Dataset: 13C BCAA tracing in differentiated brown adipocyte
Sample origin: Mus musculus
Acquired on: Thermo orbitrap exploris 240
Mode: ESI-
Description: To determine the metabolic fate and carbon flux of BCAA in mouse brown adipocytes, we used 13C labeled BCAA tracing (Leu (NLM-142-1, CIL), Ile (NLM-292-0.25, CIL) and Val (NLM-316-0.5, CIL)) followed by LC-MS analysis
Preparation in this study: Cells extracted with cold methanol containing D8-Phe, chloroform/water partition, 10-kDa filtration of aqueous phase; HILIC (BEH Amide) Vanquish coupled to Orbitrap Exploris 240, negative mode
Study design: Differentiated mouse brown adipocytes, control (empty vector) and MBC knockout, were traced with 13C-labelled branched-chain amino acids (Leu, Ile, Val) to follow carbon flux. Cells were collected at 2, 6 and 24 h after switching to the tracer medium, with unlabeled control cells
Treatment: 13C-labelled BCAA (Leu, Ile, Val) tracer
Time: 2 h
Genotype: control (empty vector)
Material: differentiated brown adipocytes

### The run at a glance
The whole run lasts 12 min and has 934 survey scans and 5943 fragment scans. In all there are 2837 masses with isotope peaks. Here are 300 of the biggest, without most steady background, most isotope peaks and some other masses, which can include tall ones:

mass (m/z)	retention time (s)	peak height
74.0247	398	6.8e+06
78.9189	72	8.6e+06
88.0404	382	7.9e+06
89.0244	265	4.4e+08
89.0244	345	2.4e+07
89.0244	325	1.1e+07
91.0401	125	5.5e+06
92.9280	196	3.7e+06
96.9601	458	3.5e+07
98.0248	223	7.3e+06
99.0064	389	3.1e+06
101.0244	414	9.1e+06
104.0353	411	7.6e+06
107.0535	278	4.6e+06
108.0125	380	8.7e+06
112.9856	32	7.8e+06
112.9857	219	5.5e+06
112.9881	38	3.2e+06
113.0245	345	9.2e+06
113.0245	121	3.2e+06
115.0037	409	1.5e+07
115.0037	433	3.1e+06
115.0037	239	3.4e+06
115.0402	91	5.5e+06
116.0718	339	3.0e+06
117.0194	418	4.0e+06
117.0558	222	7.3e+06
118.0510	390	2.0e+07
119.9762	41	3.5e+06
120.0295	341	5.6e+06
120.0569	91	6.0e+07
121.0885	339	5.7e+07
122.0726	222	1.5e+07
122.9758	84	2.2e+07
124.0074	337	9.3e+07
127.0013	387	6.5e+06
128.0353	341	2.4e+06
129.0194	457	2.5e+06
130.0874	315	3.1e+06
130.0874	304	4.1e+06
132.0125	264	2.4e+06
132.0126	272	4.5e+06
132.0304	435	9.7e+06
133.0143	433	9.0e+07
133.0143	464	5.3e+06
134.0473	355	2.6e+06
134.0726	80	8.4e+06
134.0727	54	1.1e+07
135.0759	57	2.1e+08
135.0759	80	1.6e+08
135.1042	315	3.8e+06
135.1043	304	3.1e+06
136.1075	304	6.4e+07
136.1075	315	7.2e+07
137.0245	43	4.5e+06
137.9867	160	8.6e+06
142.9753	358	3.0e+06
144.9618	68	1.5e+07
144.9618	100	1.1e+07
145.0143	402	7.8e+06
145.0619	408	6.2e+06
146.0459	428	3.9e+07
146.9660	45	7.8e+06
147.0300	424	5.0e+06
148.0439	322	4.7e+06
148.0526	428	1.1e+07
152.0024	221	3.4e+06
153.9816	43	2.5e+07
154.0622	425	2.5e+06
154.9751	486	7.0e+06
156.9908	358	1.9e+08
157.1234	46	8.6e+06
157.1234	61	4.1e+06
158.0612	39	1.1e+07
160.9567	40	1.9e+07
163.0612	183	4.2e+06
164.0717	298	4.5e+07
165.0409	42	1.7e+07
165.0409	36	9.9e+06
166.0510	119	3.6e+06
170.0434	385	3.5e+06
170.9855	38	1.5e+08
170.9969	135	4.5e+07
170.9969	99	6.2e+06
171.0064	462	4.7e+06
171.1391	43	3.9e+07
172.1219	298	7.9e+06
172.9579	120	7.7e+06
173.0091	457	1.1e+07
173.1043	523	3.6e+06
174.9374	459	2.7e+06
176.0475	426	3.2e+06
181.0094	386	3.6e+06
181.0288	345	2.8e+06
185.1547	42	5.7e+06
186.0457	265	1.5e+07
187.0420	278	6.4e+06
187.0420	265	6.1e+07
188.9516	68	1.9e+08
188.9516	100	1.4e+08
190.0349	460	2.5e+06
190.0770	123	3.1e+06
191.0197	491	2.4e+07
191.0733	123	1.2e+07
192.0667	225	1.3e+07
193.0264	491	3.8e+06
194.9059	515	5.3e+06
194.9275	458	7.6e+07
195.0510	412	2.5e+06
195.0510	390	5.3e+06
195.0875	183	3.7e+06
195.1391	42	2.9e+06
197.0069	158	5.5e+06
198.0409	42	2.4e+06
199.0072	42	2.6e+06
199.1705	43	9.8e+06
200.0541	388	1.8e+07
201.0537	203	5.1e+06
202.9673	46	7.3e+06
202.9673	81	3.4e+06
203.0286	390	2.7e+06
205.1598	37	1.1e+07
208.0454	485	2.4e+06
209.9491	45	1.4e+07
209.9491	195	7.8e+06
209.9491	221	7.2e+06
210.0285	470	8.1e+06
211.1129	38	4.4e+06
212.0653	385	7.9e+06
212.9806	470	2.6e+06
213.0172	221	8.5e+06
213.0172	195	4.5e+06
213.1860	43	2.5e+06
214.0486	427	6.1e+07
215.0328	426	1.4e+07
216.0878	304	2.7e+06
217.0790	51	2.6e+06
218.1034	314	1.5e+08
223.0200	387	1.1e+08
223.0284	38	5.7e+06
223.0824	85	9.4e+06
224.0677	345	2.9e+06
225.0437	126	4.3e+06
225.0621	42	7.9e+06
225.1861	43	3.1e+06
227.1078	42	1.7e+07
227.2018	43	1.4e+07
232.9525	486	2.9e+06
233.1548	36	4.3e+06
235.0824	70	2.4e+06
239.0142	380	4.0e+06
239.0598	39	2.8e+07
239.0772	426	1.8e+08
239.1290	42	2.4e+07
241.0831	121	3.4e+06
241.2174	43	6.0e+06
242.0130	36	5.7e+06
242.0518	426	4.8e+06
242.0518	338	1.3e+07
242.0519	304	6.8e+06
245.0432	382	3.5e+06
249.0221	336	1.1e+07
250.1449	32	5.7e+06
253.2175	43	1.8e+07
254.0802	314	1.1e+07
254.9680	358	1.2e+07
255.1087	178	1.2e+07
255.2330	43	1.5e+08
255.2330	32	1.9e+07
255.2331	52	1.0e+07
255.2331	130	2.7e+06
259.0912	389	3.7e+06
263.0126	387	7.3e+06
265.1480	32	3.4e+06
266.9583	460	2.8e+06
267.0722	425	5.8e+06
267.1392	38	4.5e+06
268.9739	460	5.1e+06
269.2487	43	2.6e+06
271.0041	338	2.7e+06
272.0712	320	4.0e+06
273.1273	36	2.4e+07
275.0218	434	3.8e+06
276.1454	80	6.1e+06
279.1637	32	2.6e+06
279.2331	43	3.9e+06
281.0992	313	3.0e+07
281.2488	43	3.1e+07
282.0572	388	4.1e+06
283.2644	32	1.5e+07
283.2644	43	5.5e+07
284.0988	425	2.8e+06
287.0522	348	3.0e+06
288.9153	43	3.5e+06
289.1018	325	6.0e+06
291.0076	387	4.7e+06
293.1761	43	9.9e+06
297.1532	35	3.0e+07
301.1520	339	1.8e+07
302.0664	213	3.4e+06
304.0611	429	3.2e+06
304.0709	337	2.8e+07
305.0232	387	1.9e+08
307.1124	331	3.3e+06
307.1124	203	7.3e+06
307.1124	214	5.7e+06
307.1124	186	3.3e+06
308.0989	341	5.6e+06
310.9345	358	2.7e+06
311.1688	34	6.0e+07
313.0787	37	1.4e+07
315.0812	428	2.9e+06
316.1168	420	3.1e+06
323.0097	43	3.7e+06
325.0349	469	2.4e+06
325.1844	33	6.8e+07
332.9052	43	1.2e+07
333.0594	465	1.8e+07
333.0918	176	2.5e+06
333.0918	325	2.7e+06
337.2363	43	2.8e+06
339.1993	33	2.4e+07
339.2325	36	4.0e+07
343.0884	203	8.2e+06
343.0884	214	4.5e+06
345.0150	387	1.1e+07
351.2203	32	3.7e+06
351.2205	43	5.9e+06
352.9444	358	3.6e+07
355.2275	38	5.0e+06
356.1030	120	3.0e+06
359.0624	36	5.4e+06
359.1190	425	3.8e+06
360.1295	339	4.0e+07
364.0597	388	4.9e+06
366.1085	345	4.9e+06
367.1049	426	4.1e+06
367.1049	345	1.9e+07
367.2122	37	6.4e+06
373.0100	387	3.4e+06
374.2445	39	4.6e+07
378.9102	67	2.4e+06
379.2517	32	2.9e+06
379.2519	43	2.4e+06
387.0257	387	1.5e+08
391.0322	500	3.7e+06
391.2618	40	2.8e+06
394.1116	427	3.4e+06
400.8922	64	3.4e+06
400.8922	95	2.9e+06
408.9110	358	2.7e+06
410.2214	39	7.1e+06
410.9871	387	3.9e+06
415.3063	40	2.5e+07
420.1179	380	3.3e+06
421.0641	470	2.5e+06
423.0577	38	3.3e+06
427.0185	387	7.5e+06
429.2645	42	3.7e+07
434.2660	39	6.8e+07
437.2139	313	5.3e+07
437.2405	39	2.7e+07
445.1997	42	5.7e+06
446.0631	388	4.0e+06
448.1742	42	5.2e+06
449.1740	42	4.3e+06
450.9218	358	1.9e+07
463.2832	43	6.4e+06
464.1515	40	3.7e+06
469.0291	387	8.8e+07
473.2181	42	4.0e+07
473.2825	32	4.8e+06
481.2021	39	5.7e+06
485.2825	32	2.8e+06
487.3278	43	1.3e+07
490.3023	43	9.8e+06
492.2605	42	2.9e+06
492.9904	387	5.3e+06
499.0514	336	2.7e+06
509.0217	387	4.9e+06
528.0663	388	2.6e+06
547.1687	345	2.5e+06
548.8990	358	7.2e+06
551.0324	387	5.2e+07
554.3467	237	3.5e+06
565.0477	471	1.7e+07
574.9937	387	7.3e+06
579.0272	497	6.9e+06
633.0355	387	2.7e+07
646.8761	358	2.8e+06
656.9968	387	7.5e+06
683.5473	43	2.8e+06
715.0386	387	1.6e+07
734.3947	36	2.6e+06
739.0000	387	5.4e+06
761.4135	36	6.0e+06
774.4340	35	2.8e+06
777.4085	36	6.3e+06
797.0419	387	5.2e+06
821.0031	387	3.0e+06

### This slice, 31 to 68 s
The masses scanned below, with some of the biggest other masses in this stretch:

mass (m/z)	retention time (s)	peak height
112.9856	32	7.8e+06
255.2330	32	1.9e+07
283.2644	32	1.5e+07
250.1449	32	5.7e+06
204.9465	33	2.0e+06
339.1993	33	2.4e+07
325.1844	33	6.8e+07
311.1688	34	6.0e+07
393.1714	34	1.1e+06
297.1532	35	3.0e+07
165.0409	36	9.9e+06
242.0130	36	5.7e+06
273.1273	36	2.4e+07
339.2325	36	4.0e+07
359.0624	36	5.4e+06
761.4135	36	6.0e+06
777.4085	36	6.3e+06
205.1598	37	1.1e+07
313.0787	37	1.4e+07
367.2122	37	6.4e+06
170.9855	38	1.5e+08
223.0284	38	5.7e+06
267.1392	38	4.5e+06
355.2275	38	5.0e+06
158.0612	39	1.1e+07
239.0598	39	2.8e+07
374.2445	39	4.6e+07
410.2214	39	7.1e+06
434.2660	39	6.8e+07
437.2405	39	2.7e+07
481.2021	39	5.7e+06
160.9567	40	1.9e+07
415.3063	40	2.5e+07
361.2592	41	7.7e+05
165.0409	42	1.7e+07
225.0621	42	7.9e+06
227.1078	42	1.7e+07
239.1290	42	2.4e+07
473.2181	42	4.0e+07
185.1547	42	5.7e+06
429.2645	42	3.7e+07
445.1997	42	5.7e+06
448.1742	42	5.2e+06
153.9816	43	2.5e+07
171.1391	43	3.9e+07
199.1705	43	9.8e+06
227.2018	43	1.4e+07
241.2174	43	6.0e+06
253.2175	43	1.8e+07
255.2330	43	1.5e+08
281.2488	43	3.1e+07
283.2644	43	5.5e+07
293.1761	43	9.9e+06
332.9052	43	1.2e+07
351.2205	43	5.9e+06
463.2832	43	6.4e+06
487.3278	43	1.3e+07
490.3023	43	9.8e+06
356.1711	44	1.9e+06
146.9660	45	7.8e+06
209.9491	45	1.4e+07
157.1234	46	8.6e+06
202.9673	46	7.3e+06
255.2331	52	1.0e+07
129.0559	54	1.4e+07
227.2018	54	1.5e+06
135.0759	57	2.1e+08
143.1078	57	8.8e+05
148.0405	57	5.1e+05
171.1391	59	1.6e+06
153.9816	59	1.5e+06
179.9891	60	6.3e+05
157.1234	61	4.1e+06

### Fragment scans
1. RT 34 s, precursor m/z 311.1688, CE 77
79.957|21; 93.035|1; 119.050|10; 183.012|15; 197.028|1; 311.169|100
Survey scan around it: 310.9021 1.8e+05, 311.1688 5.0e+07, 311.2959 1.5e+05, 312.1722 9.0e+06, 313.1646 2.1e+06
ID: The ion is C17H27O3S-. (p = 1.00). Class: Benzene and substituted derivatives.
Peak assignments:
  93.035 C6H5O-
  119.050 C8H7O-
  183.012 C8H7O3S-
  197.028 C9H9O3S-
  311.169 C17H27O3S- precursor

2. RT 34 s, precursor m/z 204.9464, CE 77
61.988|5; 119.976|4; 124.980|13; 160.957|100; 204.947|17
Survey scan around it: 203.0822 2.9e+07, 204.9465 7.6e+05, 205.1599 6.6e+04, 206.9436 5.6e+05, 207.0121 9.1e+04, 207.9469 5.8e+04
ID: The ion is C7H3Cl2O3-. (p = 1.00). Class: Benzene and substituted derivatives.
Peak assignments:
  160.957 C6H3Cl2O- loss of CO2
  204.947 C7H3Cl2O3- precursor

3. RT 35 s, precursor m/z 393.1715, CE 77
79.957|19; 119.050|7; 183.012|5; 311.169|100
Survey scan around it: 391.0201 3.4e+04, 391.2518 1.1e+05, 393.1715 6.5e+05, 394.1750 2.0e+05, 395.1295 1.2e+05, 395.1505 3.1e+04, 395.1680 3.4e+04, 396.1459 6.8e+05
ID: Likely formula C18H30O3S ([M-H+HCOONa]-, ion C19H30NaO5S-). This ion alone may not settle the call. (p = 0.74).
Peak assignments:
  119.050 C8H7O-
  183.012 C8H7O3S-
  311.169 C17H27O3S- loss of C2H3NaO2

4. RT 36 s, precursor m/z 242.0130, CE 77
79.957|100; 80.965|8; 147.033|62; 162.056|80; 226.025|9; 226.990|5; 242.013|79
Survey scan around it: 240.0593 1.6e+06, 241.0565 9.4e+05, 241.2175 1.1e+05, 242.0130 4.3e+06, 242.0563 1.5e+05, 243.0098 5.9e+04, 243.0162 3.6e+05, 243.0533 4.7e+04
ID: Likely formula C9H9NO5S ([M-H]-, ion C9H8NO5S-). (p = 1.00). Class: Organic sulfuric acids and derivatives.
Peak assignments:
  80.965 HO3S-
  147.033 C8H5NO2-•
  162.056 C9H8NO2- loss of SO3
  242.013 C9H8NO5S- precursor
Possible structures for C9H9NO5S [M-H]- (probability):
  (6-methoxy-1H-indol-5-yl) hydrogen sulfate, COc1cc2[nH]ccc2cc1OS(=O)(=O)O: 19%
  COc1cc2cc[nH]c2cc1OS(=O)(=O)O (in silico): 5%
  COc1ccc2[nH]cc(OS(=O)(=O)O)c2c1 (in silico): 3%
  something else: 73%

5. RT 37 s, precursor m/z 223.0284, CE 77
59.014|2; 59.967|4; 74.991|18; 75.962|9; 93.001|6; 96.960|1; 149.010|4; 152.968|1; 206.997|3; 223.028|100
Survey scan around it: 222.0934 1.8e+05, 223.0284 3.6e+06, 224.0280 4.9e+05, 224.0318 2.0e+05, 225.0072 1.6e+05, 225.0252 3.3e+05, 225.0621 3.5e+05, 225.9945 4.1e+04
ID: Level 4: C7H11O6S-.
Peak assignments:
  59.014 C2H3O2-
  74.991 C2H3OS-
  93.001 C2H5O2S-
  96.960 HO4S-
  149.010 C4H5O6- loss of C3H6S
  206.997 C6H7O6S- loss of CH4
  223.028 C7H11O6S- precursor

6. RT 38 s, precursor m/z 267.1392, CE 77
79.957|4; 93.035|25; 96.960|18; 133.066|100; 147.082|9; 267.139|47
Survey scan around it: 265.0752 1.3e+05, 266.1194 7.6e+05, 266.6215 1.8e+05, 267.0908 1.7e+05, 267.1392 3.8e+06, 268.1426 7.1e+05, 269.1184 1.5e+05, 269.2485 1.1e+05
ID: The ion is C18H19O2-. (p = 0.99).
Peak assignments:
  93.035 C6H5O-
  133.066 C9H9O-
  147.082 C10H11O-
  267.139 C18H19O2- precursor

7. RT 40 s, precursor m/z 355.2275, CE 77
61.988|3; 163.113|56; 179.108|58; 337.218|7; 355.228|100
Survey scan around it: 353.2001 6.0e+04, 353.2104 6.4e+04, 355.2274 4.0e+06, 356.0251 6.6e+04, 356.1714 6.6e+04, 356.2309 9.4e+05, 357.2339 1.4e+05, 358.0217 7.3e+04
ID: Likely formula C23H32O3 ([M-H]-, ion C23H31O3-). (p = 0.98). Class: Benzene and substituted derivatives.
Peak assignments:
  163.113 C11H15O-
  179.108 C11H15O2-
  337.218 C23H29O2- loss of H2O
  355.228 C23H31O3- precursor
Possible structures for C23H32O3 [M-H]- (probability):
  Cc1cc(Cc2cc(C)cc(C(C)(C)CO)c2O)c(O)c(C(C)(C)C)c1 (in silico): 7%
  Cc1cc(Cc2cc(CO)cc(C(C)(C)C)c2O)c(O)c(C(C)(C)C)c1 (in silico): 6%
  something else: 87%

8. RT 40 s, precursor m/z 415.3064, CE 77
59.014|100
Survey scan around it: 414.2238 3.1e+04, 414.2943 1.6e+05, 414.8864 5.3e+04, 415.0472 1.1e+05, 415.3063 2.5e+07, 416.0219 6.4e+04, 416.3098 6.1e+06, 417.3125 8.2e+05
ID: The ion is C23H43O6-. (p = 0.91).
Peak assignments:
  59.014 C2H3O2-

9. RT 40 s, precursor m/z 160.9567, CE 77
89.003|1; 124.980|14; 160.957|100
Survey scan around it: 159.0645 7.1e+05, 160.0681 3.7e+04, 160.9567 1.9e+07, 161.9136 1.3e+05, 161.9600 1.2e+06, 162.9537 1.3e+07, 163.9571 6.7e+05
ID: Likely formula C6H4Cl2O ([M-H]-, ion C6H3Cl2O-). (p = 0.99) Class: Benzene and substituted derivatives.

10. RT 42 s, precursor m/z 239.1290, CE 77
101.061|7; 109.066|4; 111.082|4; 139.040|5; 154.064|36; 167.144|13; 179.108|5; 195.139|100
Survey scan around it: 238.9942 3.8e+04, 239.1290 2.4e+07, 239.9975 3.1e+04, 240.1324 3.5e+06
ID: Likely formula C13H20O4 ([M-H]-, ion C13H19O4-). (p = 0.99).
Peak assignments:
  101.061 C5H9O2-
  109.066 C7H9O-
  111.082 C7H11O-
  139.040 C7H7O3-
  154.064 C8H10O3-•
  167.144 C11H19O- loss of C2O3
  179.108 C11H15O2- loss of C2H4O2
  195.139 C12H19O2- loss of CO2
Possible structures for C13H20O4 [M-H]- (probability):
  CC(C)CC(=O)C1=C(O)C(CC(C)C)OC1=O: 7%
  CC(C)(C)C(=O)C1(O)OC(=O)C=C1C(C)(C)C (in silico): 7%
  something else: 86%

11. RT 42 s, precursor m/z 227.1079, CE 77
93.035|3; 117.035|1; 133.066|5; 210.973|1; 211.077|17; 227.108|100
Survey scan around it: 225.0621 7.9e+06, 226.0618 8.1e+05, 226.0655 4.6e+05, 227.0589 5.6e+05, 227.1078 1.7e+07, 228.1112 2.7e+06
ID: The ion is C15H15O2-. (p = 1.00). Class: Benzene and substituted derivatives.
Peak assignments:
  93.035 C6H5O-
  117.035 C8H5O-
  133.066 C9H9O- loss of C6H6O
  211.077 C14H11O2- loss of CH4
  227.108 C15H15O2- precursor

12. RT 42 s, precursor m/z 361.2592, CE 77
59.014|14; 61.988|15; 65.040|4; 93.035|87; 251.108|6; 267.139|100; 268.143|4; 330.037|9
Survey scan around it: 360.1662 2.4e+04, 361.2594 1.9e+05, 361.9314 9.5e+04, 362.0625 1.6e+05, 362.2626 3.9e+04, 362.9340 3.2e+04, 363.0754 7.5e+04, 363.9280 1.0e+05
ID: Small ions: 93.035 C6H5O-, 59.014 C2H3O2-. Possible markers: 93.035 (phenolate). Formula: undetermined. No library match.

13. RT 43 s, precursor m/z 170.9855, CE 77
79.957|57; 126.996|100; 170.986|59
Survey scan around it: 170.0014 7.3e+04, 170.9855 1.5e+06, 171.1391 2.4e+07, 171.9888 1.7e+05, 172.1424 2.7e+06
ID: Likely formula C7H5ClO3 ([M-H]-, ion C7H4ClO3-). (p = 0.96).
Peak assignments:
  126.996 C6H4ClO- loss of CO2
  170.986 C7H4ClO3- precursor
Possible structures for C7H5ClO3 [M-H]- (probability):
  5-chlorosalicylic acid, O=C(O)c1cc(Cl)ccc1O: 21%
  Meta-Chloroperoxybenzoic acid, O=C(OO)c1cccc(Cl)c1: 8%
  something else: 71%

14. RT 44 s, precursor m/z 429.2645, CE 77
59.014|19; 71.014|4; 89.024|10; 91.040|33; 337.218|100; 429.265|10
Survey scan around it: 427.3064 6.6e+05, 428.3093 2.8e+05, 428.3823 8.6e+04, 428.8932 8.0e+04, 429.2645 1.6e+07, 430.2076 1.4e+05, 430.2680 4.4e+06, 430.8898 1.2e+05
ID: Ion formula probably C26H37O5-. (p = 0.83).
Peak assignments:
  59.014 C2H3O2-
  71.014 C3H3O2-
  89.024 C3H5O3-
  91.040 C3H7O3-
  337.218 C23H29O2- loss of C3H8O3
  429.265 C26H37O5- precursor

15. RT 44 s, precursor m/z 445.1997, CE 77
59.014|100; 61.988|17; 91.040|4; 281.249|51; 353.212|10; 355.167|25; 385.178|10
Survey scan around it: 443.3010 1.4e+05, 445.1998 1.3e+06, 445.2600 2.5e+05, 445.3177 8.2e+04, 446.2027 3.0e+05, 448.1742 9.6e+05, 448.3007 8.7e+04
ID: Formula only (level 4): ion C21H34O8P-; adduct uncertain.
Peak assignments:
  59.014 C2H3O2-
  91.040 C3H7O3-
  281.249 C18H33O2-
  355.167 C18H28O5P- loss of C3H6O3
  385.178 C19H30O6P- loss of C2H4O2

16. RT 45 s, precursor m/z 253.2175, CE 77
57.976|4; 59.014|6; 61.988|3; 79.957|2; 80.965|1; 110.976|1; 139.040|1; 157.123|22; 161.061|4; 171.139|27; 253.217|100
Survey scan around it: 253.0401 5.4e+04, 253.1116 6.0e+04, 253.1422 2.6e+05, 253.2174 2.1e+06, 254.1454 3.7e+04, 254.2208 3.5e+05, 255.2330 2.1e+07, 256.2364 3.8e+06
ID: The ion is C16H29O2-. (p = 0.99). Class: Fatty Acyls.
Peak assignments:
  59.014 C2H3O2-
  157.123 C9H17O2- loss of C7H12
  171.139 C10H19O2- loss of C6H10
  253.217 C16H29O2- precursor

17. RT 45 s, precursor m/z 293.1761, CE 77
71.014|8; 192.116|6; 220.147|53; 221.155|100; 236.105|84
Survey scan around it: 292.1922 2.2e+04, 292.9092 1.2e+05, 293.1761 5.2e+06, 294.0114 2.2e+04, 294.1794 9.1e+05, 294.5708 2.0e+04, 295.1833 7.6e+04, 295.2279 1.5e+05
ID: Tentatively CC(C)(C)C1=CC(O)(CCC(=O)O)C=C(C(C)(C)C)C1=O or a related isomer (C17H26O4, [M-H]-). (p = 0.52). Class: Prenol lipids.
Peak assignments:
  71.014 C3H3O2-
  220.147 C14H20O2-•
  221.155 C14H21O2- loss of C3H4O2
  236.105 C13H16O4-•
Possible structures for C17H26O4 [M-H]- (probability):
  CC(C)(C)C1=CC(O)(CCC(=O)O)C=C(C(C)(C)C)C1=O: 48%
  2-(3,5-ditert-butyl-4-hydroxyphenoxy)propanoic acid, CC(Oc1cc(C(C)(C)C)c(O)c(C(C)(C)C)c1)C(=O)O: 10%
  something else: 42%

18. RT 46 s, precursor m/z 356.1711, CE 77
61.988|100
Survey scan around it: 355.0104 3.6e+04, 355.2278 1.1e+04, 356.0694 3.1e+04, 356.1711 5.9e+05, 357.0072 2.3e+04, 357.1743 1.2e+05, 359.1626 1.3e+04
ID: Appears at about the same time as scan 17, and together they fit one molecule, C17H26O4, as [M-H]- there and [M+NO3]- here. That would make the ion C17H26NO7-.

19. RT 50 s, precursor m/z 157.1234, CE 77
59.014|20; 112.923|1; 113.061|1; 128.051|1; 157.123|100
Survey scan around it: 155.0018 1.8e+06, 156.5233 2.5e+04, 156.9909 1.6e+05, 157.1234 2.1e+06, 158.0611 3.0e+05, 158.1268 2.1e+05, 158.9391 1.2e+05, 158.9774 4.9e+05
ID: Likely formula C9H18O2 ([M-H]-, ion C9H17O2-). (p = 0.98).
Peak assignments:
  59.014 C2H3O2- loss of C7H14
  113.061 C6H9O2- loss of C3H8
  157.123 C9H17O2- precursor

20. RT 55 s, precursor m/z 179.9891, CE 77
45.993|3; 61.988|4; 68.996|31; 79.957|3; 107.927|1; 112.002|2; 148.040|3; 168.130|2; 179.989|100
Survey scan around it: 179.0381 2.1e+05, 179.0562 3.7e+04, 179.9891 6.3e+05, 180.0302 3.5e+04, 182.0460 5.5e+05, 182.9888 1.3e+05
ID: Ion formula probably C3F6NO-. A better scan would help confirm this. (p = 0.77).
Peak assignments:
  68.996 CF3-
  179.989 C3F6NO- precursor

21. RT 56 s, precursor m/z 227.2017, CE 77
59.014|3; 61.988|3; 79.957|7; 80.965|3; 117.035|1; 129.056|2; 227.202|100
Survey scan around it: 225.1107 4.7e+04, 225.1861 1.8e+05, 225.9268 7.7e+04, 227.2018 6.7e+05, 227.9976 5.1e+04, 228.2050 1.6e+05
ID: The ion is C14H27O2-.

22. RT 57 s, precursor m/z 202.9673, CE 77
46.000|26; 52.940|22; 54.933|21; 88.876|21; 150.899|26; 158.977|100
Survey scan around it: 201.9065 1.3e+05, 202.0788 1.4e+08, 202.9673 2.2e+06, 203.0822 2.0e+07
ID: Reads as inorganic or metal-containing ion. (p = 0.65) The spectrum may be mixed.

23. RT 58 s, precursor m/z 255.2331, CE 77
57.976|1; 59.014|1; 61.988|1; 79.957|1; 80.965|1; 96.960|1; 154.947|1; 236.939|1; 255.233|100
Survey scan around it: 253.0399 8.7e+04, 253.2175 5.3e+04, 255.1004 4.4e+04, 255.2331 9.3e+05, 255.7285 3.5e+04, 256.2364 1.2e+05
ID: The ion is C16H31O2-.

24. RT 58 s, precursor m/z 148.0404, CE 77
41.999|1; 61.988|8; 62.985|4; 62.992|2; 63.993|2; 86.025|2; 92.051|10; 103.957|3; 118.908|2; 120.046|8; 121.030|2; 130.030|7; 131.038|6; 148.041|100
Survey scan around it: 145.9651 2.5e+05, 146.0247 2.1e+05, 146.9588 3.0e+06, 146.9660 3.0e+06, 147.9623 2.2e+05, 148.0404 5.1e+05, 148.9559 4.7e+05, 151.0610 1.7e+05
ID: The ion is C8H6NO2-. (p = 1.00). Class: Indoles and derivatives.
Peak assignments:
  41.999 CNO-
  92.051 C6H6N- loss of C2O2
  120.046 C7H6NO- loss of CO
  121.030 C7H5O2- loss of HCN
  131.038 C8H5NO-•
  148.041 C8H6NO2- precursor

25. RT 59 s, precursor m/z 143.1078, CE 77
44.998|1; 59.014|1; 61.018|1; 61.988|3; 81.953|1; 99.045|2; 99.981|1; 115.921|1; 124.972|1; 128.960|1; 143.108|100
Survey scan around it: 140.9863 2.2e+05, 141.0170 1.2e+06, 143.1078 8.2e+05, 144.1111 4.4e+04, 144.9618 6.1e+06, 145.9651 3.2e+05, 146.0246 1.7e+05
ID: The ion is C8H15O2-.

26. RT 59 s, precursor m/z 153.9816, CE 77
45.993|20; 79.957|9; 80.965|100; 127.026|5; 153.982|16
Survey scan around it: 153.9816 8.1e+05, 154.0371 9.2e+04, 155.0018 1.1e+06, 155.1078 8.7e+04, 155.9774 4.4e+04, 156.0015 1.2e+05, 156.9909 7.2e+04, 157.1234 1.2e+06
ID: [M-H]- of C2H5NO5S, probably 2-nitroethanesulfonic acid, O=[N+]([O-])CCS(=O)(=O)O. (p = 0.80). Class: Organic sulfonic acids and derivatives.
Peak assignments:
  80.965 HO3S- loss of C2H3NO2
  153.982 C2H4NO5S- precursor
Possible structures for C2H5NO5S [M-H]- (probability):
  2-nitroethanesulfonic acid, O=[N+]([O-])CCS(=O)(=O)O: 80%
  something else: 20%

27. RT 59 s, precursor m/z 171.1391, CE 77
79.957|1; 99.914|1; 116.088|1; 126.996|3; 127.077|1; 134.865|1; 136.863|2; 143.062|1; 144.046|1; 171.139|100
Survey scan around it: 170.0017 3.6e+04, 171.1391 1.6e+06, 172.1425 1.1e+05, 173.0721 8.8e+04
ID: Likely formula C10H20O2 ([M-H]-, ion C10H19O2-).

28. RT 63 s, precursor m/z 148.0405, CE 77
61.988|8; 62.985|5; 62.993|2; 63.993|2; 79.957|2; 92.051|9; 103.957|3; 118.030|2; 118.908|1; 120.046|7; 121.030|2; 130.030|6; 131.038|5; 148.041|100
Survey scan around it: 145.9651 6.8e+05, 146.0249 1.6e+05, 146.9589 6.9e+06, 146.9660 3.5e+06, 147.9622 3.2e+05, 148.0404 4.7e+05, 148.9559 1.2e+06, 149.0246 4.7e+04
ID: The ion is C8H6NO2-. (p = 1.00). Class: Indoles and derivatives.
Peak assignments:
  92.051 C6H6N- loss of C2O2
  118.030 C7H4NO- loss of CH2O
  120.046 C7H6NO- loss of CO
  121.030 C7H5O2- loss of HCN
  131.038 C8H5NO-•
  148.041 C8H6NO2- precursor

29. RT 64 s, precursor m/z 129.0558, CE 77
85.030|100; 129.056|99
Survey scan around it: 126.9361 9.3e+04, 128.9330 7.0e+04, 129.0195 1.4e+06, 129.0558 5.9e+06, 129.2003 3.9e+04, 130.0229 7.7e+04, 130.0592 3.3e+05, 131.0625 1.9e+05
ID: Likely formula C6H10O3 ([M-H]-, ion C6H9O3-). (p = 0.99).
Peak assignments:
  85.030 C4H5O2- loss of C2H4O
  129.056 C6H9O3- precursor
Possible structures for C6H10O3 [M-H]- (probability):
  2-Oxohexanoic acid, CCCCC(=O)C(=O)O: 35%
  2,4-dimethyloxetane-2-carboxylic acid, CC1CC(C)(C(=O)O)O1: 7%
  4-methyl-2-oxopentanoic acid, CC(C)CC(=O)C(=O)O: 5%
  something else: 53%

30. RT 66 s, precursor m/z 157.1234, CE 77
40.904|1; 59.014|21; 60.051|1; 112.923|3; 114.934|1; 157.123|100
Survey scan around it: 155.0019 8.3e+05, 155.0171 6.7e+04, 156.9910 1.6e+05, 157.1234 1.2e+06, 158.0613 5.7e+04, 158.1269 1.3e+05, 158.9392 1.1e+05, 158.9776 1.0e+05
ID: Likely formula C9H18O2 ([M-H]-, ion C9H17O2-). (p = 0.97).
Peak assignments:
  59.014 C2H3O2- loss of C7H14
  157.123 C9H17O2- precursor
Possible structures for C9H18O2 [M-H]- (probability):
  Heptyl acetate, CCCCCCCOC(C)=O: 27%
  3,5,5-trimethyl-hexanoic acid, CC(CC(=O)O)CC(C)(C)C: 7%
  something else: 66%

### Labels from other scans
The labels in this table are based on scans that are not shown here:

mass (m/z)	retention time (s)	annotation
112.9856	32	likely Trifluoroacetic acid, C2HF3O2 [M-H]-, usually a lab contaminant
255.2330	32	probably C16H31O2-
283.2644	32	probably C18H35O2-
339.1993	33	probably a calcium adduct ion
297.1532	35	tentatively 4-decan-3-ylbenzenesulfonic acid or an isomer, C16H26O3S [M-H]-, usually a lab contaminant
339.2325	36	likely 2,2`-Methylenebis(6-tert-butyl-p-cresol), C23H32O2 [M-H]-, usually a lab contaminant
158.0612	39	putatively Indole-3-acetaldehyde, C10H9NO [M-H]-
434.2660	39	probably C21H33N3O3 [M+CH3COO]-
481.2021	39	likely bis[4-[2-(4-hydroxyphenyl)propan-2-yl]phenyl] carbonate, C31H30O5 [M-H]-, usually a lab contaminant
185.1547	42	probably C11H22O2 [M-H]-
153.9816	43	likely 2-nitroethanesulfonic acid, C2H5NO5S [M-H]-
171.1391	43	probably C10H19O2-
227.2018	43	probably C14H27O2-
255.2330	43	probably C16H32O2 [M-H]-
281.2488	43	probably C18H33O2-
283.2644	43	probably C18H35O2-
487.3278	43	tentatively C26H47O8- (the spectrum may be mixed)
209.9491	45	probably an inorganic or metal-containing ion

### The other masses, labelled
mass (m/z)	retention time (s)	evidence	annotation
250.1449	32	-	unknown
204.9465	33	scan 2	C7H3Cl2O3-
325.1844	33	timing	probably [M-H]- of the molecule that gives 393.1714 (C18H30O3S)
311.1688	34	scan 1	C17H27O3S-
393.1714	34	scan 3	probably C18H30O3S [M-H+HCOONa]-
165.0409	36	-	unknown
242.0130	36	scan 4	probably C9H9NO5S [M-H]-
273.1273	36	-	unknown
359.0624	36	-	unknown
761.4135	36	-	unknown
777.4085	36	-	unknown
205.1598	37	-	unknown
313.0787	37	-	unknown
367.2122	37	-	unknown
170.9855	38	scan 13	probably C7H5ClO3 [M-H]-
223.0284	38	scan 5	C7H11O6S-
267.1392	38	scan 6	C18H19O2-
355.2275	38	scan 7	probably C23H32O3 [M-H]-
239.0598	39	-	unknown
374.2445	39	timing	probably [M-H]- of the molecule that gives 434.2660 (C21H33N3O3)
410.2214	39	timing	probably [M+Cl]- of the molecule that gives 434.2660 (C21H33N3O3)
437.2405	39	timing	probably [M+NO3]- of the molecule that gives 434.2660 (C21H33N3O3)
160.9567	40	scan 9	probably C6H4Cl2O [M-H]-
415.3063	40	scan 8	C23H43O6-
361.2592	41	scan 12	unknown
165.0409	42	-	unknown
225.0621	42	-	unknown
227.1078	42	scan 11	C15H15O2-
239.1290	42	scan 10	probably C13H20O4 [M-H]-
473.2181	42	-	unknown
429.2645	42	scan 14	tentatively C26H37O5-
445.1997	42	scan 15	C21H34O8P-
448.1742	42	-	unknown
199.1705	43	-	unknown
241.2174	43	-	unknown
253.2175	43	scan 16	C16H29O2-
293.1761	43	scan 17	tentatively CC(C)(C)C1=CC(O)(CCC(=O)O)C=C(C(C)(C)C)C1=O or an isomer, C17H26O4 [M-H]-, usually a lab contaminant
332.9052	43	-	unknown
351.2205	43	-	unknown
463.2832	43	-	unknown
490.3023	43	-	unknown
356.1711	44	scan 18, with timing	probably [M+NO3]- of the molecule that gives 293.1761 (tentatively CC(C)(C)C1=CC(O)(CCC(=O)O)C=C(C(C)(C)C)C1=O or an isomer), usually a lab contaminant
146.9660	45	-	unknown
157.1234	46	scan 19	probably C9H18O2 [M-H]-
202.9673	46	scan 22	probably an inorganic or metal-containing ion
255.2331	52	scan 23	probably C16H31O2-
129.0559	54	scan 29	probably C6H10O3 [M-H]-
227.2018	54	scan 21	probably C14H27O2-
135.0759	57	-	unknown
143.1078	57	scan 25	probably C8H15O2-
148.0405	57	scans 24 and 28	C8H6NO2-
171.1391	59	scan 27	probably C10H20O2 [M-H]-
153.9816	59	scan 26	likely 2-nitroethanesulfonic acid, C2H5NO5S [M-H]-
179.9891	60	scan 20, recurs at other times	tentatively C3F6NO- (perhaps background, or a peak's tail)
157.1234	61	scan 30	probably C9H18O2 [M-H]-

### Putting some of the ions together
- At 34 s, 2 masses probably come from one molecule, C18H30O3S: 393.1714 [M-H+HCOONa]- and 325.1844 [M-H]-.
- At 39 s, 4 masses probably come from one molecule, C21H33N3O3: 434.2660 [M+CH3COO]-, 374.2445 [M-H]-, 410.2214 [M+Cl]- and 437.2405 [M+NO3]-.
- At 43 s, 2 masses probably come from one molecule, tentatively CC(C)(C)C1=CC(O)(CCC(=O)O)C=C(C(C)(C)C)C1=O or an isomer (C17H26O4), usually a lab contaminant: 293.1761 [M-H]- and 356.1711 [M+NO3]-.